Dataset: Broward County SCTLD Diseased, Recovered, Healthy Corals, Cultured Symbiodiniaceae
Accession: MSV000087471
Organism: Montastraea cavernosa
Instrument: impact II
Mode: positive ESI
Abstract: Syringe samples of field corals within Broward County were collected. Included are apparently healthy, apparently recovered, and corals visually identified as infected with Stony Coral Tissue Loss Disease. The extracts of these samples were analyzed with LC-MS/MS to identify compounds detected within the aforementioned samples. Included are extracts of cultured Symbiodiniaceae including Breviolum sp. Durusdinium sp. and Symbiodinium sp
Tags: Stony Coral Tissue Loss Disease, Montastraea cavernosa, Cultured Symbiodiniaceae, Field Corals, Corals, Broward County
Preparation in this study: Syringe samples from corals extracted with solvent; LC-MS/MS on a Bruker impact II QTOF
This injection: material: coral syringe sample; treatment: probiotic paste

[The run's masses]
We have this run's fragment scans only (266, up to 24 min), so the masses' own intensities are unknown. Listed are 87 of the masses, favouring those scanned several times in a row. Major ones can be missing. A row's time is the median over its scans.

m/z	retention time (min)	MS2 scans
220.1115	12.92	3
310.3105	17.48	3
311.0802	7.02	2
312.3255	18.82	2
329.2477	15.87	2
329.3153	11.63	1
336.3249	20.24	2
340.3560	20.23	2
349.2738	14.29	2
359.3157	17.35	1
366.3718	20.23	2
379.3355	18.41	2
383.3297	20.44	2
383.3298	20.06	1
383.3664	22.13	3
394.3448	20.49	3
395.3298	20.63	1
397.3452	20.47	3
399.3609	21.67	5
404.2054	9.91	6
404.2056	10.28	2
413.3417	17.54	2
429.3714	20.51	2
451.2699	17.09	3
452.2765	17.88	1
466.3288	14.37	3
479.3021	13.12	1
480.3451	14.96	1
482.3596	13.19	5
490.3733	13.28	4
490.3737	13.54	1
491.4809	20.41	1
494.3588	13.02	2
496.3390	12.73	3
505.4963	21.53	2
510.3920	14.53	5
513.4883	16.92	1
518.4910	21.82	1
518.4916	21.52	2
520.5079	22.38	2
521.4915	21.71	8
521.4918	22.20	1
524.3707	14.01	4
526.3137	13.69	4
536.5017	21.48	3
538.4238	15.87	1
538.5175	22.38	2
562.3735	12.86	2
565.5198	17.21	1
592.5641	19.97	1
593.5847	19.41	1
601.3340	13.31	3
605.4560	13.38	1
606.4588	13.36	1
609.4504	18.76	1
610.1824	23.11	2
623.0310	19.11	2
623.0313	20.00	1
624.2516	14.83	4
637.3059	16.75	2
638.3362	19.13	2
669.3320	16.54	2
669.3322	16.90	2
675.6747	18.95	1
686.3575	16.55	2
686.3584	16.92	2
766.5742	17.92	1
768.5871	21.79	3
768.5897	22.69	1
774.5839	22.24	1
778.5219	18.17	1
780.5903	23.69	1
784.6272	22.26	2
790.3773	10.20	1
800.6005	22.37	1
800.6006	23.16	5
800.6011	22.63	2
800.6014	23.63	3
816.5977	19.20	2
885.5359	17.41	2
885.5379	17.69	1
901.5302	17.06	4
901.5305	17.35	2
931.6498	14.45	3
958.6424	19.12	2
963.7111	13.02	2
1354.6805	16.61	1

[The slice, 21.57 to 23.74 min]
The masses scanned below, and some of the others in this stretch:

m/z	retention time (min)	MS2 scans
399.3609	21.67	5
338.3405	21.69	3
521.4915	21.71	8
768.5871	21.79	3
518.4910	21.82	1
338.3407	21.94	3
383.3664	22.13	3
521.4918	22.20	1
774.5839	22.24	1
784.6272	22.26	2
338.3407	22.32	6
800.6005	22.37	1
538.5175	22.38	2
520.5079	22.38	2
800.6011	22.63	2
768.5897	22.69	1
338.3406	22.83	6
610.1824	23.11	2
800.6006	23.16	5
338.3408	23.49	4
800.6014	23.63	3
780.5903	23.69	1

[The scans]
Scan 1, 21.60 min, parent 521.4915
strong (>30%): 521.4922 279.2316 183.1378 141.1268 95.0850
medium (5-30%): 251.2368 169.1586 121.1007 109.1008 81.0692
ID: Tentative formulas, best first: C34H65O3+, score 0.83. Assuming C34H65O3+: fragment formulas: 279.2316 C18H31O2+, 251.2368 C17H31O+, 183.1378 C11H19O2+, 169.1586 C11H21O+, 141.1268 C9H17O+, 121.1007 C9H13+, 109.1008 C8H13+, 95.0850 C7H11+, 81.0692 C6H9+.

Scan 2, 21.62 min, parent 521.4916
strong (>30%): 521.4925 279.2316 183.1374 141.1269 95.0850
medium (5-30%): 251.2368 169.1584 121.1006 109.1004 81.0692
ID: Tentative formulas, best first: C34H65O3+, score 0.89. Assuming C34H65O3+: assigned ions: 279.2316 C18H31O2+, 251.2368 C17H31O+, 183.1374 C11H19O2+, 169.1584 C11H21O+, 141.1269 C9H17O+, 121.1006 C9H13+, 109.1004 C8H13+, 95.0850 C7H11+, 81.0692 C6H9+.

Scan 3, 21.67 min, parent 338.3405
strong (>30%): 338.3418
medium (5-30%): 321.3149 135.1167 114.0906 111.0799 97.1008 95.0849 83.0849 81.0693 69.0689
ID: A weak lead: FA 22:1 amide, C22H43NO, [M+H]+.
Fragment ions:
m/z 338.3418 C22H44NO+ precursor
m/z 321.3149 C22H41O+
m/z 135.1167 C10H15+
m/z 114.0906 C6H12NO+
m/z 111.0799 C7H11O+
m/z 97.1008 C7H13+
m/z 95.0849 C7H11+
m/z 83.0849 C6H11+
m/z 81.0693 C6H9+
m/z 69.0689 C5H9+

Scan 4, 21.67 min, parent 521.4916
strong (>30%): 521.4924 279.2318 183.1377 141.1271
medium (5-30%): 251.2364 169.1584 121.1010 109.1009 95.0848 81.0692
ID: Tentative formulas, best first: C34H65O3+, score 0.87. Assuming C34H65O3+: peaks explained: 279.2318 C18H31O2+, 251.2364 C17H31O+, 183.1377 C11H19O2+, 169.1584 C11H21O+, 141.1271 C9H17O+, 121.1010 C9H13+, 109.1009 C8H13+, 95.0848 C7H11+, 81.0692 C6H9+.

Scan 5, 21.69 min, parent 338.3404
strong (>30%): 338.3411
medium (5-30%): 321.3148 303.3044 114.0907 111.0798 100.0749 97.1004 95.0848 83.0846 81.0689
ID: Level 3: C22H43NO | [M+H]+ | FA 22:1 amide or isomer. The chain is known only by its carbons and double bonds. (fatty acid amide).
Fragment ions:
m/z 338.3411 C22H44NO+ precursor
m/z 321.3148 C22H41O+
m/z 303.3044 C22H39+
m/z 114.0907 C6H12NO+
m/z 111.0798 C7H11O+
m/z 100.0749 C5H10NO+
m/z 97.1004 C7H13+
m/z 95.0848 C7H11+
m/z 83.0846 C6H11+
m/z 81.0689 C6H9+

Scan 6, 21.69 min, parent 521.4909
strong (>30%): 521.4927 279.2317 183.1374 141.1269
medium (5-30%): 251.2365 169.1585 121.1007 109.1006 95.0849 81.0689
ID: Tentative formulas, best first: C34H65O3+, score 0.84. Assuming C34H65O3+: assigned product ions: 279.2317 C18H31O2+, 251.2365 C17H31O+, 183.1374 C11H19O2+, 169.1585 C11H21O+, 141.1269 C9H17O+, 121.1007 C9H13+, 109.1006 C8H13+, 95.0849 C7H11+, 81.0689 C6H9+.

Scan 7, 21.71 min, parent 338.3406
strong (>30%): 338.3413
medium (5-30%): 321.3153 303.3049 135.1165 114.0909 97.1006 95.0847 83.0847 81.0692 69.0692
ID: Tentative: FA 22:1 amide (C22H43NO, [M+H]+). Class: fatty acid amide.
Fragment ions:
m/z 338.3413 C22H44NO+ precursor
m/z 321.3153 C22H41O+
m/z 303.3049 C22H39+
m/z 135.1165 C10H15+
m/z 114.0909 C6H12NO+
m/z 97.1006 C7H13+
m/z 95.0847 C7H11+
m/z 83.0847 C6H11+
m/z 81.0692 C6H9+
m/z 69.0692 C5H9+

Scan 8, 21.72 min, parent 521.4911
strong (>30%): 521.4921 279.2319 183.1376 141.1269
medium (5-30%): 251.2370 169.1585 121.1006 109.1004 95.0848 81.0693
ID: Tentative formulas, best first: C34H65O3+, score 0.85. Assuming C34H65O3+: peaks explained: 279.2319 C18H31O2+, 251.2370 C17H31O+, 183.1376 C11H19O2+, 169.1585 C11H21O+, 141.1269 C9H17O+, 121.1006 C9H13+, 109.1004 C8H13+, 95.0848 C7H11+, 81.0693 C6H9+.

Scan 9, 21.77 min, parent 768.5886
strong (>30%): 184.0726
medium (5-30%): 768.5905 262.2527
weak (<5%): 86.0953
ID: Ion formula C44H83NO7P+; adduct and structure open. Likely class: Glycerophospholipids.
Fragment ions:
m/z 768.5905 C44H83NO7P+ precursor
m/z 262.2527 C18H32N+
m/z 184.0726 C5H15NO4P+

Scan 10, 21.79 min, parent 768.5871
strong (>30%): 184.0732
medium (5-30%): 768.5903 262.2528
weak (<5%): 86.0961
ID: Best ion formula, uncertain: C44H83NO7P+. Likely class: Glycerophospholipids.
Fragment ions:
m/z 768.5903 C44H83NO7P+ precursor
m/z 262.2528 C18H32N+
m/z 184.0732 C5H15NO4P+

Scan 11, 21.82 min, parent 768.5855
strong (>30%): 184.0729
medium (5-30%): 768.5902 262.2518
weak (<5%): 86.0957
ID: Best ion formula, uncertain: C44H83NO7P+.
Fragment ions:
m/z 768.5902 C44H83NO7P+ precursor
m/z 262.2518 C18H32N+
m/z 184.0729 C5H15NO4P+
m/z 86.0957 C5H12N+

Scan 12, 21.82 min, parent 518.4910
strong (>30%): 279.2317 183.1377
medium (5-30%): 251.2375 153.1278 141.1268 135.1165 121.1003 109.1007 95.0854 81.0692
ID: Best ion formula, uncertain: C34H64NO2+. A better scan would help confirm this.
Fragment ions:
m/z 279.2317 C18H31O2+
m/z 183.1377 C11H19O2+
m/z 141.1268 C9H17O+
m/z 135.1165 C10H15+
m/z 121.1003 C9H13+
m/z 109.1007 C8H13+
m/z 95.0854 C7H11+
m/z 81.0692 C6H9+

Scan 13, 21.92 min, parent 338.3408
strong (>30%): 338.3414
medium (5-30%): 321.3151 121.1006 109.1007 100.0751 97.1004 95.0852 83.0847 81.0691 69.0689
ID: Tentative: FA 22:1 amide (C22H43NO, [M+H]+). Class: fatty acid amide.
Fragment ions:
m/z 338.3414 C22H44NO+ precursor
m/z 321.3151 C22H41O+
m/z 121.1006 C9H13+
m/z 109.1007 C8H13+
m/z 100.0751 C5H10NO+
m/z 97.1004 C7H13+
m/z 95.0852 C7H11+
m/z 83.0847 C6H11+
m/z 81.0691 C6H9+
m/z 69.0689 C5H9+

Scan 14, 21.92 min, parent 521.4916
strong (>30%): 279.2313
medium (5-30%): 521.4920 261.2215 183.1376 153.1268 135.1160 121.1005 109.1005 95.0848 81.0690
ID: Tentative formulas, best first: C34H65O3+, score 0.89. Assuming C34H65O3+: fragments: 279.2313 C18H31O2+, 261.2215 C18H29O+, 183.1376 C11H19O2+, 153.1268 C10H17O+, 135.1160 C10H15+, 121.1005 C9H13+, 109.1005 C8H13+, 95.0848 C7H11+, 81.0690 C6H9+.

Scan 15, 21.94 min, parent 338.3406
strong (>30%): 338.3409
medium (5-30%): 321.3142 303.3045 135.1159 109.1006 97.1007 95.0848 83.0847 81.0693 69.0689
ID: Tentative: FA 22:1 amide (C22H43NO, [M+H]+). Compound class: fatty acid amide.
Fragment ions:
m/z 338.3409 C22H44NO+ precursor
m/z 321.3142 C22H41O+
m/z 303.3045 C22H39+
m/z 135.1159 C10H15+
m/z 109.1006 C8H13+
m/z 97.1007 C7H13+
m/z 95.0848 C7H11+
m/z 83.0847 C6H11+
m/z 81.0693 C6H9+
m/z 69.0689 C5H9+

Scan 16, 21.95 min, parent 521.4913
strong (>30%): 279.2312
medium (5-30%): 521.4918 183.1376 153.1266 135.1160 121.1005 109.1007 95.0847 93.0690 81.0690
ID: Tentative formulas, best first: C34H65O3+, score 0.87. Assuming C34H65O3+: assigned ions: 279.2312 C18H31O2+, 183.1376 C11H19O2+, 153.1266 C10H17O+, 135.1160 C10H15+, 121.1005 C9H13+, 109.1007 C8H13+, 95.0847 C7H11+, 93.0690 C7H9+, 81.0690 C6H9+.

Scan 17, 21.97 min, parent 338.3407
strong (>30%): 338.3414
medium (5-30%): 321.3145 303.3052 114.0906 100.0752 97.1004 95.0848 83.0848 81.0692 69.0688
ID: C22H43NO, [M+H]+: FA 22:1 amide or an isomer (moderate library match). Compound class: fatty acid amide.
Fragment ions:
m/z 338.3414 C22H44NO+ precursor
m/z 321.3145 C22H41O+
m/z 114.0906 C6H12NO+
m/z 100.0752 C5H10NO+
m/z 97.1004 C7H13+
m/z 95.0848 C7H11+
m/z 83.0848 C6H11+
m/z 81.0692 C6H9+
m/z 69.0688 C5H9+

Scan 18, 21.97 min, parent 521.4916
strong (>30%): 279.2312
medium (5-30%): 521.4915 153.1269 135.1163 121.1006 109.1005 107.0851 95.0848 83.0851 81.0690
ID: Tentative formulas, best first: C34H65O3+, score 0.88. Assuming C34H65O3+: assigned product ions: 279.2312 C18H31O2+, 153.1269 C10H17O+, 135.1163 C10H15+, 121.1006 C9H13+, 109.1005 C8H13+, 107.0851 C8H11+, 95.0848 C7H11+, 83.0851 C6H11+, 81.0690 C6H9+.

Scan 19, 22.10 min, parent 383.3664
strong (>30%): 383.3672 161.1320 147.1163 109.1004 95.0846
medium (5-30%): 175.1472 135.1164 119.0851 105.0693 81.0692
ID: Ion formula C28H47+; adduct and structure open. Likely class: Steroids and steroid derivatives.
Fragment ions:
m/z 383.3672 C28H47+ precursor
m/z 175.1472 C13H19+
m/z 161.1320 C12H17+
m/z 147.1163 C11H15+
m/z 135.1164 C10H15+
m/z 119.0851 C9H11+
m/z 109.1004 C8H13+
m/z 105.0693 C8H9+
m/z 95.0846 C7H11+
m/z 81.0692 C6H9+

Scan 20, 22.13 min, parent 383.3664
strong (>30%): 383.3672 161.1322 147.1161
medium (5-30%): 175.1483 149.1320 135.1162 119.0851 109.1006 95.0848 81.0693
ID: Ion formula C28H47+; adduct and structure open. Likely class: Steroids and steroid derivatives.
Fragment ions:
m/z 383.3672 C28H47+ precursor
m/z 175.1483 C13H19+
m/z 161.1322 C12H17+
m/z 149.1320 C11H17+
m/z 147.1161 C11H15+
m/z 135.1162 C10H15+
m/z 119.0851 C9H11+
m/z 109.1006 C8H13+
m/z 95.0848 C7H11+
m/z 81.0693 C6H9+

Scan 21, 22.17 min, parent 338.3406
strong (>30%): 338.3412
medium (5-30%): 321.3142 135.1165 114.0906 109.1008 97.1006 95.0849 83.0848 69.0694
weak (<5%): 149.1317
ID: C22H43NO, [M+H]+: FA 22:1 amide or an isomer (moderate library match). Compound class: fatty acid amide.
Fragment ions:
m/z 338.3412 C22H44NO+ precursor
m/z 321.3142 C22H41O+
m/z 149.1317 C11H17+
m/z 135.1165 C10H15+
m/z 114.0906 C6H12NO+
m/z 109.1008 C8H13+
m/z 97.1006 C7H13+
m/z 95.0849 C7H11+
m/z 83.0848 C6H11+
m/z 69.0694 C5H9+

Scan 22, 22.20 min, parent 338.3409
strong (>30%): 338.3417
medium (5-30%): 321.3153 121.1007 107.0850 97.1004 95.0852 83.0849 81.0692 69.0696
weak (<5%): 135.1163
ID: [M+H]+ of C22H43NO. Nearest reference: FA 22:1 amide; the fit is partial. Compound class: fatty acid amide.
Fragment ions:
m/z 338.3417 C22H44NO+ precursor
m/z 321.3153 C22H41O+
m/z 135.1163 C10H15+
m/z 121.1007 C9H13+
m/z 107.0850 C8H11+
m/z 97.1004 C7H13+
m/z 95.0852 C7H11+
m/z 83.0849 C6H11+
m/z 81.0692 C6H9+
m/z 69.0696 C5H9+

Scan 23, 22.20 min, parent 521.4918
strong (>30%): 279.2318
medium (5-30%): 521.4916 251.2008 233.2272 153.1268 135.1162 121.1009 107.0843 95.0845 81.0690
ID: Best ion formula, uncertain: C34H65O3+. Another ion of the same compound would help confirm this.
Fragment ions:
m/z 521.4916 C34H65O3+ precursor
m/z 279.2318 C18H31O2+
m/z 251.2008 C16H27O2+
m/z 153.1268 C10H17O+
m/z 135.1162 C10H15+
m/z 121.1009 C9H13+
m/z 107.0843 C8H11+
m/z 95.0845 C7H11+
m/z 81.0690 C6H9+

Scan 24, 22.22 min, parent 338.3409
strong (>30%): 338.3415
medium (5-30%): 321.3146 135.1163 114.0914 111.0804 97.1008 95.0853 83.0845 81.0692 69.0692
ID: A weak lead: FA 22:1 amide, C22H43NO, [M+H]+.
Fragment ions:
m/z 338.3415 C22H44NO+ precursor
m/z 321.3146 C22H41O+
m/z 135.1163 C10H15+
m/z 114.0914 C6H12NO+
m/z 111.0804 C7H11O+
m/z 97.1008 C7H13+
m/z 95.0853 C7H11+
m/z 83.0845 C6H11+
m/z 81.0692 C6H9+
m/z 69.0692 C5H9+

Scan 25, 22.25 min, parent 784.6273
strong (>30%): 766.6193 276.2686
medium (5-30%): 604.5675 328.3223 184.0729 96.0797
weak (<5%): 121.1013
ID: Ion C45H86NO9+, likely [M+H]+ of C45H85NO9; structure open. Likely class: Sphingolipids.
Fragment ions:
m/z 766.6193 C45H84NO8+
m/z 276.2686 C19H34N+
m/z 121.1013 C9H13+
m/z 96.0797 C6H10N+

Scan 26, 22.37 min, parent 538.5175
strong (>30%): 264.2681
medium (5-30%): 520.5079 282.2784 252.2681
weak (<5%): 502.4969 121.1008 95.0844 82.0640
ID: Level 3: Cer 18:1;O2/16:0 | C34H67NO3 | [M+H]+.
Fragment ions:
m/z 520.5079 C34H66NO2+
m/z 282.2784 C18H36NO+
m/z 264.2681 C18H34N+
m/z 252.2681 C17H34N+

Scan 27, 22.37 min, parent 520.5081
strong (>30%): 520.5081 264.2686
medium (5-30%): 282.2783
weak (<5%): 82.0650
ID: Appears at about the same time as scan 26, and together they fit one molecule, C34H67NO3, as [M+H]+ there and [M+H-H2O]+ here. That would make the ion C34H66NO2+.
Fragment ions:
m/z 520.5081 C34H66NO2+ precursor
m/z 282.2783 C18H36NO+
m/z 264.2686 C18H34N+
m/z 82.0650 C5H8N+

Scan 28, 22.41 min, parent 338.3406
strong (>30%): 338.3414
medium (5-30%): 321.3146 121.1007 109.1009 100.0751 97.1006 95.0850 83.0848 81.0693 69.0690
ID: C22H43NO, [M+H]+: FA 22:1 amide or an isomer (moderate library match). (fatty acid amide).
Fragment ions:
m/z 338.3414 C22H44NO+ precursor
m/z 321.3146 C22H41O+
m/z 121.1007 C9H13+
m/z 109.1009 C8H13+
m/z 100.0751 C5H10NO+
m/z 97.1006 C7H13+
m/z 95.0850 C7H11+
m/z 83.0848 C6H11+
m/z 81.0693 C6H9+
m/z 69.0690 C5H9+

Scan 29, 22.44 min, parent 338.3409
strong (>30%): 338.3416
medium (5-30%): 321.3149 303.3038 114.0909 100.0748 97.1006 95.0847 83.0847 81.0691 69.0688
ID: C22H43NO, [M+H]+: FA 22:1 amide or an isomer (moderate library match). Double-bond position and branching are not determined. Belongs to fatty acid amide.
Fragment ions:
m/z 338.3416 C22H44NO+ precursor
m/z 321.3149 C22H41O+
m/z 303.3038 C22H39+
m/z 114.0909 C6H12NO+
m/z 100.0748 C5H10NO+
m/z 97.1006 C7H13+
m/z 95.0847 C7H11+
m/z 83.0847 C6H11+
m/z 81.0691 C6H9+
m/z 69.0688 C5H9+

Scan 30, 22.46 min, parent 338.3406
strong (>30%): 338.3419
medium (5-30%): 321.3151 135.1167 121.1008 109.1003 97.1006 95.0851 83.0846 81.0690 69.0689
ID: [M+H]+ of C22H43NO. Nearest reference: FA 22:1 amide; the fit is partial. Class: fatty acid amide.
Fragment ions:
m/z 338.3419 C22H44NO+ precursor
m/z 321.3151 C22H41O+
m/z 135.1167 C10H15+
m/z 121.1008 C9H13+
m/z 109.1003 C8H13+
m/z 97.1006 C7H13+
m/z 95.0851 C7H11+
m/z 83.0846 C6H11+
m/z 81.0690 C6H9+
m/z 69.0689 C5H9+

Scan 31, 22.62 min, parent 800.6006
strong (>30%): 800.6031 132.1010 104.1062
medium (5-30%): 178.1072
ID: Best ion formula, uncertain: C48H82NO8+.
Fragment ions:
m/z 800.6031 C48H82NO8+ precursor
m/z 178.1072 C7H16NO4+
m/z 132.1010 C6H14NO2+
m/z 104.1062 C5H14NO+

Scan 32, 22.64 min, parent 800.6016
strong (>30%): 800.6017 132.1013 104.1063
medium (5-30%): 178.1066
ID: Best ion formula, uncertain: C48H82NO8+.
Fragment ions:
m/z 800.6017 C48H82NO8+ precursor
m/z 178.1066 C7H16NO4+
m/z 132.1013 C6H14NO2+
m/z 104.1063 C5H14NO+

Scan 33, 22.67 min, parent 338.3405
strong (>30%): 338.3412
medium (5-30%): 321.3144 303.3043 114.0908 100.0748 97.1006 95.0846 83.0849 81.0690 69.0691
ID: Level 3: C22H43NO | [M+H]+ | FA 22:1 amide or isomer. Class: fatty acid amide.
Fragment ions:
m/z 338.3412 C22H44NO+ precursor
m/z 321.3144 C22H41O+
m/z 303.3043 C22H39+
m/z 114.0908 C6H12NO+
m/z 100.0748 C5H10NO+
m/z 97.1006 C7H13+
m/z 95.0846 C7H11+
m/z 83.0849 C6H11+
m/z 81.0690 C6H9+
m/z 69.0691 C5H9+

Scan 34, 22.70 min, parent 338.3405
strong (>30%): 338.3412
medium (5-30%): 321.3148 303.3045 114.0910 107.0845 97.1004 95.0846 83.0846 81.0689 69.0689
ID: Tentative: FA 22:1 amide (C22H43NO, [M+H]+). Belongs to fatty acid amide.
Fragment ions:
m/z 338.3412 C22H44NO+ precursor
m/z 321.3148 C22H41O+
m/z 303.3045 C22H39+
m/z 114.0910 C6H12NO+
m/z 107.0845 C8H11+
m/z 97.1004 C7H13+
m/z 95.0846 C7H11+
m/z 83.0846 C6H11+
m/z 81.0689 C6H9+
m/z 69.0689 C5H9+

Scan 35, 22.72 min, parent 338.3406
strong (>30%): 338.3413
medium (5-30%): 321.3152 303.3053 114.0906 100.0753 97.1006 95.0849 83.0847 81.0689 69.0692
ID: C22H43NO, [M+H]+: FA 22:1 amide or an isomer (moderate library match). (fatty acid amide).
Fragment ions:
m/z 338.3413 C22H44NO+ precursor
m/z 321.3152 C22H41O+
m/z 114.0906 C6H12NO+
m/z 100.0753 C5H10NO+
m/z 97.1006 C7H13+
m/z 95.0849 C7H11+
m/z 83.0847 C6H11+
m/z 81.0689 C6H9+
m/z 69.0692 C5H9+

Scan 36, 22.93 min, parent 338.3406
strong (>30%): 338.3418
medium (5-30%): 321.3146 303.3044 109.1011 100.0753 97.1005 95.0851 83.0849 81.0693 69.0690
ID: C22H43NO, [M+H]+: FA 22:1 amide or an isomer (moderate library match). Belongs to fatty acid amide.
Fragment ions:
m/z 338.3418 C22H44NO+ precursor
m/z 321.3146 C22H41O+
m/z 303.3044 C22H39+
m/z 109.1011 C8H13+
m/z 100.0753 C5H10NO+
m/z 97.1005 C7H13+
m/z 95.0851 C7H11+
m/z 83.0849 C6H11+
m/z 81.0693 C6H9+
m/z 69.0690 C5H9+

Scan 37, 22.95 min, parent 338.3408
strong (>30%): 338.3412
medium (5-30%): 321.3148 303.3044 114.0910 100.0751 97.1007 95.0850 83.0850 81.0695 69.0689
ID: [M+H]+ of C22H43NO. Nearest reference: FA 22:1 amide; the fit is partial. Compound class: fatty acid amide.
Fragment ions:
m/z 338.3412 C22H44NO+ precursor
m/z 321.3148 C22H41O+
m/z 303.3044 C22H39+
m/z 114.0910 C6H12NO+
m/z 100.0751 C5H10NO+
m/z 97.1007 C7H13+
m/z 95.0850 C7H11+
m/z 83.0850 C6H11+
m/z 81.0695 C6H9+
m/z 69.0689 C5H9+

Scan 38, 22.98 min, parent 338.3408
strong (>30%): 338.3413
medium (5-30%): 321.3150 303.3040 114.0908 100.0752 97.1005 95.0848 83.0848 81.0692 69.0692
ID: C22H43NO, [M+H]+: FA 22:1 amide or an isomer (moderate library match). Class: fatty acid amide.
Fragment ions:
m/z 338.3413 C22H44NO+ precursor
m/z 321.3150 C22H41O+
m/z 303.3040 C22H39+
m/z 114.0908 C6H12NO+
m/z 100.0752 C5H10NO+
m/z 97.1005 C7H13+
m/z 95.0848 C7H11+
m/z 83.0848 C6H11+
m/z 81.0692 C6H9+
m/z 69.0692 C5H9+

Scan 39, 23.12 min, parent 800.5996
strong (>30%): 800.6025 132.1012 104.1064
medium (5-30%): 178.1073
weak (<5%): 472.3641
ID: Best ion formula, uncertain: C48H82NO8+.
Fragment ions:
m/z 800.6025 C48H82NO8+ precursor
m/z 178.1073 C7H16NO4+
m/z 132.1012 C6H14NO2+
m/z 104.1064 C5H14NO+

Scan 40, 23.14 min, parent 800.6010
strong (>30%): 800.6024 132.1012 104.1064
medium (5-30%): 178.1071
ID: Best ion formula, uncertain: C48H82NO8+.
Fragment ions:
m/z 800.6024 C48H82NO8+ precursor
m/z 178.1071 C7H16NO4+
m/z 132.1012 C6H14NO2+
m/z 104.1064 C5H14NO+

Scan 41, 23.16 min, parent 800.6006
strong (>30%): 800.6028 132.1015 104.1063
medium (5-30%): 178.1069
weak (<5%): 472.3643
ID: Best ion formula, uncertain: C48H82NO8+.
Fragment ions:
m/z 800.6028 C48H82NO8+ precursor
m/z 178.1069 C7H16NO4+
m/z 132.1015 C6H14NO2+
m/z 104.1063 C5H14NO+

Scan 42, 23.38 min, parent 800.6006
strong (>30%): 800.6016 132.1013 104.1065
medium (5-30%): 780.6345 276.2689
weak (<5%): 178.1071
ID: Ion C48H82NO8+, likely [M+H]+ of C48H81NO8; structure open. Likely class: Glycerolipids.
Fragment ions:
m/z 800.6016 C48H82NO8+ precursor
m/z 178.1071 C7H16NO4+
m/z 132.1013 C6H14NO2+
m/z 104.1065 C5H14NO+

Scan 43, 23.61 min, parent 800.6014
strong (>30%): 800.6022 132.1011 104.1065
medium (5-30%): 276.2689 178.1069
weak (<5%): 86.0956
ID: Best ion formula, uncertain: C48H82NO8+.
Fragment ions:
m/z 800.6022 C48H82NO8+ precursor
m/z 178.1069 C7H16NO4+
m/z 132.1011 C6H14NO2+
m/z 104.1065 C5H14NO+
m/z 86.0956 C5H12N+

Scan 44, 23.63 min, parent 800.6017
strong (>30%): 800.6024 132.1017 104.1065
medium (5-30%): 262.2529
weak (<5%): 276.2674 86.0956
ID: Best ion formula, uncertain: C48H82NO8+.
Fragment ions:
m/z 800.6024 C48H82NO8+ precursor
m/z 276.2674 C19H34N+
m/z 262.2529 C18H32N+
m/z 132.1017 C6H14NO2+
m/z 104.1065 C5H14NO+
m/z 86.0956 C5H12N+

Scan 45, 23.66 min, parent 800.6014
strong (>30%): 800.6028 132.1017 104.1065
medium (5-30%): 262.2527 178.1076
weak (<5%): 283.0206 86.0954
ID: Best ion formula, uncertain: C48H82NO8+.
Fragment ions:
m/z 800.6028 C48H82NO8+ precursor
m/z 262.2527 C18H32N+
m/z 178.1076 C7H16NO4+
m/z 132.1017 C6H14NO2+
m/z 104.1065 C5H14NO+

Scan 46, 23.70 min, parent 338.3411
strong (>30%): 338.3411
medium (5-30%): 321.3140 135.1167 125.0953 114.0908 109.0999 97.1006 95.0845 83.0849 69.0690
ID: A weak lead: FA 22:1 amide, C22H43NO, [M+H]+.
Fragment ions:
m/z 338.3411 C22H44NO+ precursor
m/z 321.3140 C22H41O+
m/z 135.1167 C10H15+
m/z 125.0953 C8H13O+
m/z 114.0908 C6H12NO+
m/z 109.0999 C8H13+
m/z 97.1006 C7H13+
m/z 95.0845 C7H11+
m/z 83.0849 C6H11+
m/z 69.0690 C5H9+

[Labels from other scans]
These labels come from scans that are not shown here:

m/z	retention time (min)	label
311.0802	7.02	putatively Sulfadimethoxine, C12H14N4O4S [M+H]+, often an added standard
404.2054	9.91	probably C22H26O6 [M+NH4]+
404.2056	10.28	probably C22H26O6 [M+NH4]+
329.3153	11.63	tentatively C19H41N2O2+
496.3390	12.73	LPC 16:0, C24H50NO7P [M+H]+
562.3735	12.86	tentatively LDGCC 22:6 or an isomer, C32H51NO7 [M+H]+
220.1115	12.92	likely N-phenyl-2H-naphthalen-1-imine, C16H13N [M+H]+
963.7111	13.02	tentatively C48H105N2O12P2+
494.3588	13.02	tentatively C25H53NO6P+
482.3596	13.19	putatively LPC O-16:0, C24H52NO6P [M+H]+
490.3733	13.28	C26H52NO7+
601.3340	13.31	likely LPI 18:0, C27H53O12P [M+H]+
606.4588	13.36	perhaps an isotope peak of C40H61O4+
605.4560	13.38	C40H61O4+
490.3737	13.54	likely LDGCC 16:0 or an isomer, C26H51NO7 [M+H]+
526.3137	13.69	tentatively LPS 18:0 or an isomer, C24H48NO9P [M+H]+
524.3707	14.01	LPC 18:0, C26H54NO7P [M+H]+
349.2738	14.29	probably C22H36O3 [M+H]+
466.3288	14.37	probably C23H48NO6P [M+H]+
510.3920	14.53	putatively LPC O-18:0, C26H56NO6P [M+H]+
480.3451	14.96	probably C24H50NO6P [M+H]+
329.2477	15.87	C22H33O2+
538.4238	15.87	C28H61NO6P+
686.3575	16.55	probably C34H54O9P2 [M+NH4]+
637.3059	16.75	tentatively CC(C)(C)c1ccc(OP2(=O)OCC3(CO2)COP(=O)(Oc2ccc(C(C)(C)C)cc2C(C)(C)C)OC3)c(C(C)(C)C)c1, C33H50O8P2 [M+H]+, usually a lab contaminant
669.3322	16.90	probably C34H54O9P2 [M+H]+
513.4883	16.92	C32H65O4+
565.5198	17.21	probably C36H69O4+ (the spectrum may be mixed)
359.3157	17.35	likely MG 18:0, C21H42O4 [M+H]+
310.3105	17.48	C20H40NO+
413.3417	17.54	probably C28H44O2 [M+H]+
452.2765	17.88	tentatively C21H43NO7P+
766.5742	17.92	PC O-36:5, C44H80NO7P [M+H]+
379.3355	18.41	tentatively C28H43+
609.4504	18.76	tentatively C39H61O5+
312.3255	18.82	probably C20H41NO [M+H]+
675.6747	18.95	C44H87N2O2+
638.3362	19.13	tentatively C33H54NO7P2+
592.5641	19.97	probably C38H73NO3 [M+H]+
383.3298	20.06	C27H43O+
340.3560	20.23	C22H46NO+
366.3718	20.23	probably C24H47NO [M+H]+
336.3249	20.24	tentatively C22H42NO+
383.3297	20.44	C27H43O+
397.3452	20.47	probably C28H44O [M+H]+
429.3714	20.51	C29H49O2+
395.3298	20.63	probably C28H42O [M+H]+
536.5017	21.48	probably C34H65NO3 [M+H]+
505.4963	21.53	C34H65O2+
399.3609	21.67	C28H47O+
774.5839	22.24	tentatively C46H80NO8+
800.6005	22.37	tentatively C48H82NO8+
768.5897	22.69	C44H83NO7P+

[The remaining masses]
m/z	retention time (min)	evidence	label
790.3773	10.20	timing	probably [2M+NH4]+ of the molecule that gives 404.2056 (C22H26O6)
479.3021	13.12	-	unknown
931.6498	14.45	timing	probably [2M+H]+ of the molecule that gives 466.3288 (C23H48NO6P)
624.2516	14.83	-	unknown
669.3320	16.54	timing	probably [M+H]+ of the molecule that gives 686.3575 (C34H54O9P2)
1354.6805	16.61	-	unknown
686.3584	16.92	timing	probably [M+NH4]+ of the molecule that gives 669.3322 (C34H54O9P2)
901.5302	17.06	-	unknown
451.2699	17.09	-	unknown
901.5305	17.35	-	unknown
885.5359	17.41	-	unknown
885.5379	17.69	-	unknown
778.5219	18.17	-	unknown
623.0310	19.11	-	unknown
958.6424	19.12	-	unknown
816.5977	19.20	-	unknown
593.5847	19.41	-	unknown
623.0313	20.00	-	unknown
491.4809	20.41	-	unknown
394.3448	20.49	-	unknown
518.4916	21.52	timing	probably [M+H-H2O]+ of the molecule that gives 536.5017 (C34H65NO3)
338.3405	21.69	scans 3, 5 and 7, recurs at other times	tentatively FA 22:1 amide, C22H43NO [M+H]+, usually a lab contaminant (perhaps background, or a peak's tail)
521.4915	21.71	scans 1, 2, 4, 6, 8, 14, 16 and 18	unknown
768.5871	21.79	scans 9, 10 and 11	C44H83NO7P+
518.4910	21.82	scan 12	tentatively C34H64NO2+
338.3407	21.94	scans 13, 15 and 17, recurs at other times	tentatively FA 22:1 amide or an isomer, C22H43NO [M+H]+, usually a lab contaminant (perhaps background, or a peak's tail)
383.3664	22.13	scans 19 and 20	C28H47+
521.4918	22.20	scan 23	tentatively C34H65O3+
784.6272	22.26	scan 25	probably C45H85NO9 [M+H]+
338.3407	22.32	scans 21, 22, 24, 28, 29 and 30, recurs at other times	tentatively FA 22:1 amide or an isomer, C22H43NO [M+H]+, usually a lab contaminant (perhaps background, or a peak's tail)
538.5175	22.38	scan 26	Cer 18:1;O2/16:0, C34H67NO3 [M+H]+
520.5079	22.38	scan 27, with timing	probably [M+H-H2O]+ of the molecule that gives 538.5175 (Cer 18:1;O2/16:0)
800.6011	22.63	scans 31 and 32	tentatively C48H82NO8+
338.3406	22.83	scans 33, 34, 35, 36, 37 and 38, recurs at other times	tentatively FA 22:1 amide or an isomer, C22H43NO [M+H]+, usually a lab contaminant (perhaps background, or a peak's tail)
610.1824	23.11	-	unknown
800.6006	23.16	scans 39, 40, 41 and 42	probably C48H81NO8 [M+H]+
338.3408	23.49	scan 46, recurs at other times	tentatively FA 22:1 amide, C22H43NO [M+H]+, usually a lab contaminant (perhaps background, or a peak's tail)
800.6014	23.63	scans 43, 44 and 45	tentatively C48H82NO8+
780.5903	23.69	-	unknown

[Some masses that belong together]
- At 10.28 min, 2 masses probably come from one molecule, C22H26O6: 404.2056 [M+NH4]+ and 790.3773 [2M+NH4]+.
- At 14.37 min, 2 masses probably come from one molecule, C23H48NO6P: 466.3288 [M+H]+ and 931.6498 [2M+H]+.
- At 16.55 min, 2 masses probably come from one molecule, C34H54O9P2: 686.3575 [M+NH4]+ and 669.3320 [M+H]+.
- At 16.90 min, 2 masses probably come from one molecule, C34H54O9P2: 669.3322 [M+H]+ and 686.3584 [M+NH4]+.
- At 21.48 min, 2 masses probably come from one molecule, C34H65NO3: 536.5017 [M+H]+ and 518.4916 [M+H-H2O]+.
- At 22.38 min, 2 masses probably come from one molecule, Cer 18:1;O2/16:0 (C34H67NO3): 538.5175 [M+H]+ and 520.5079 [M+H-H2O]+.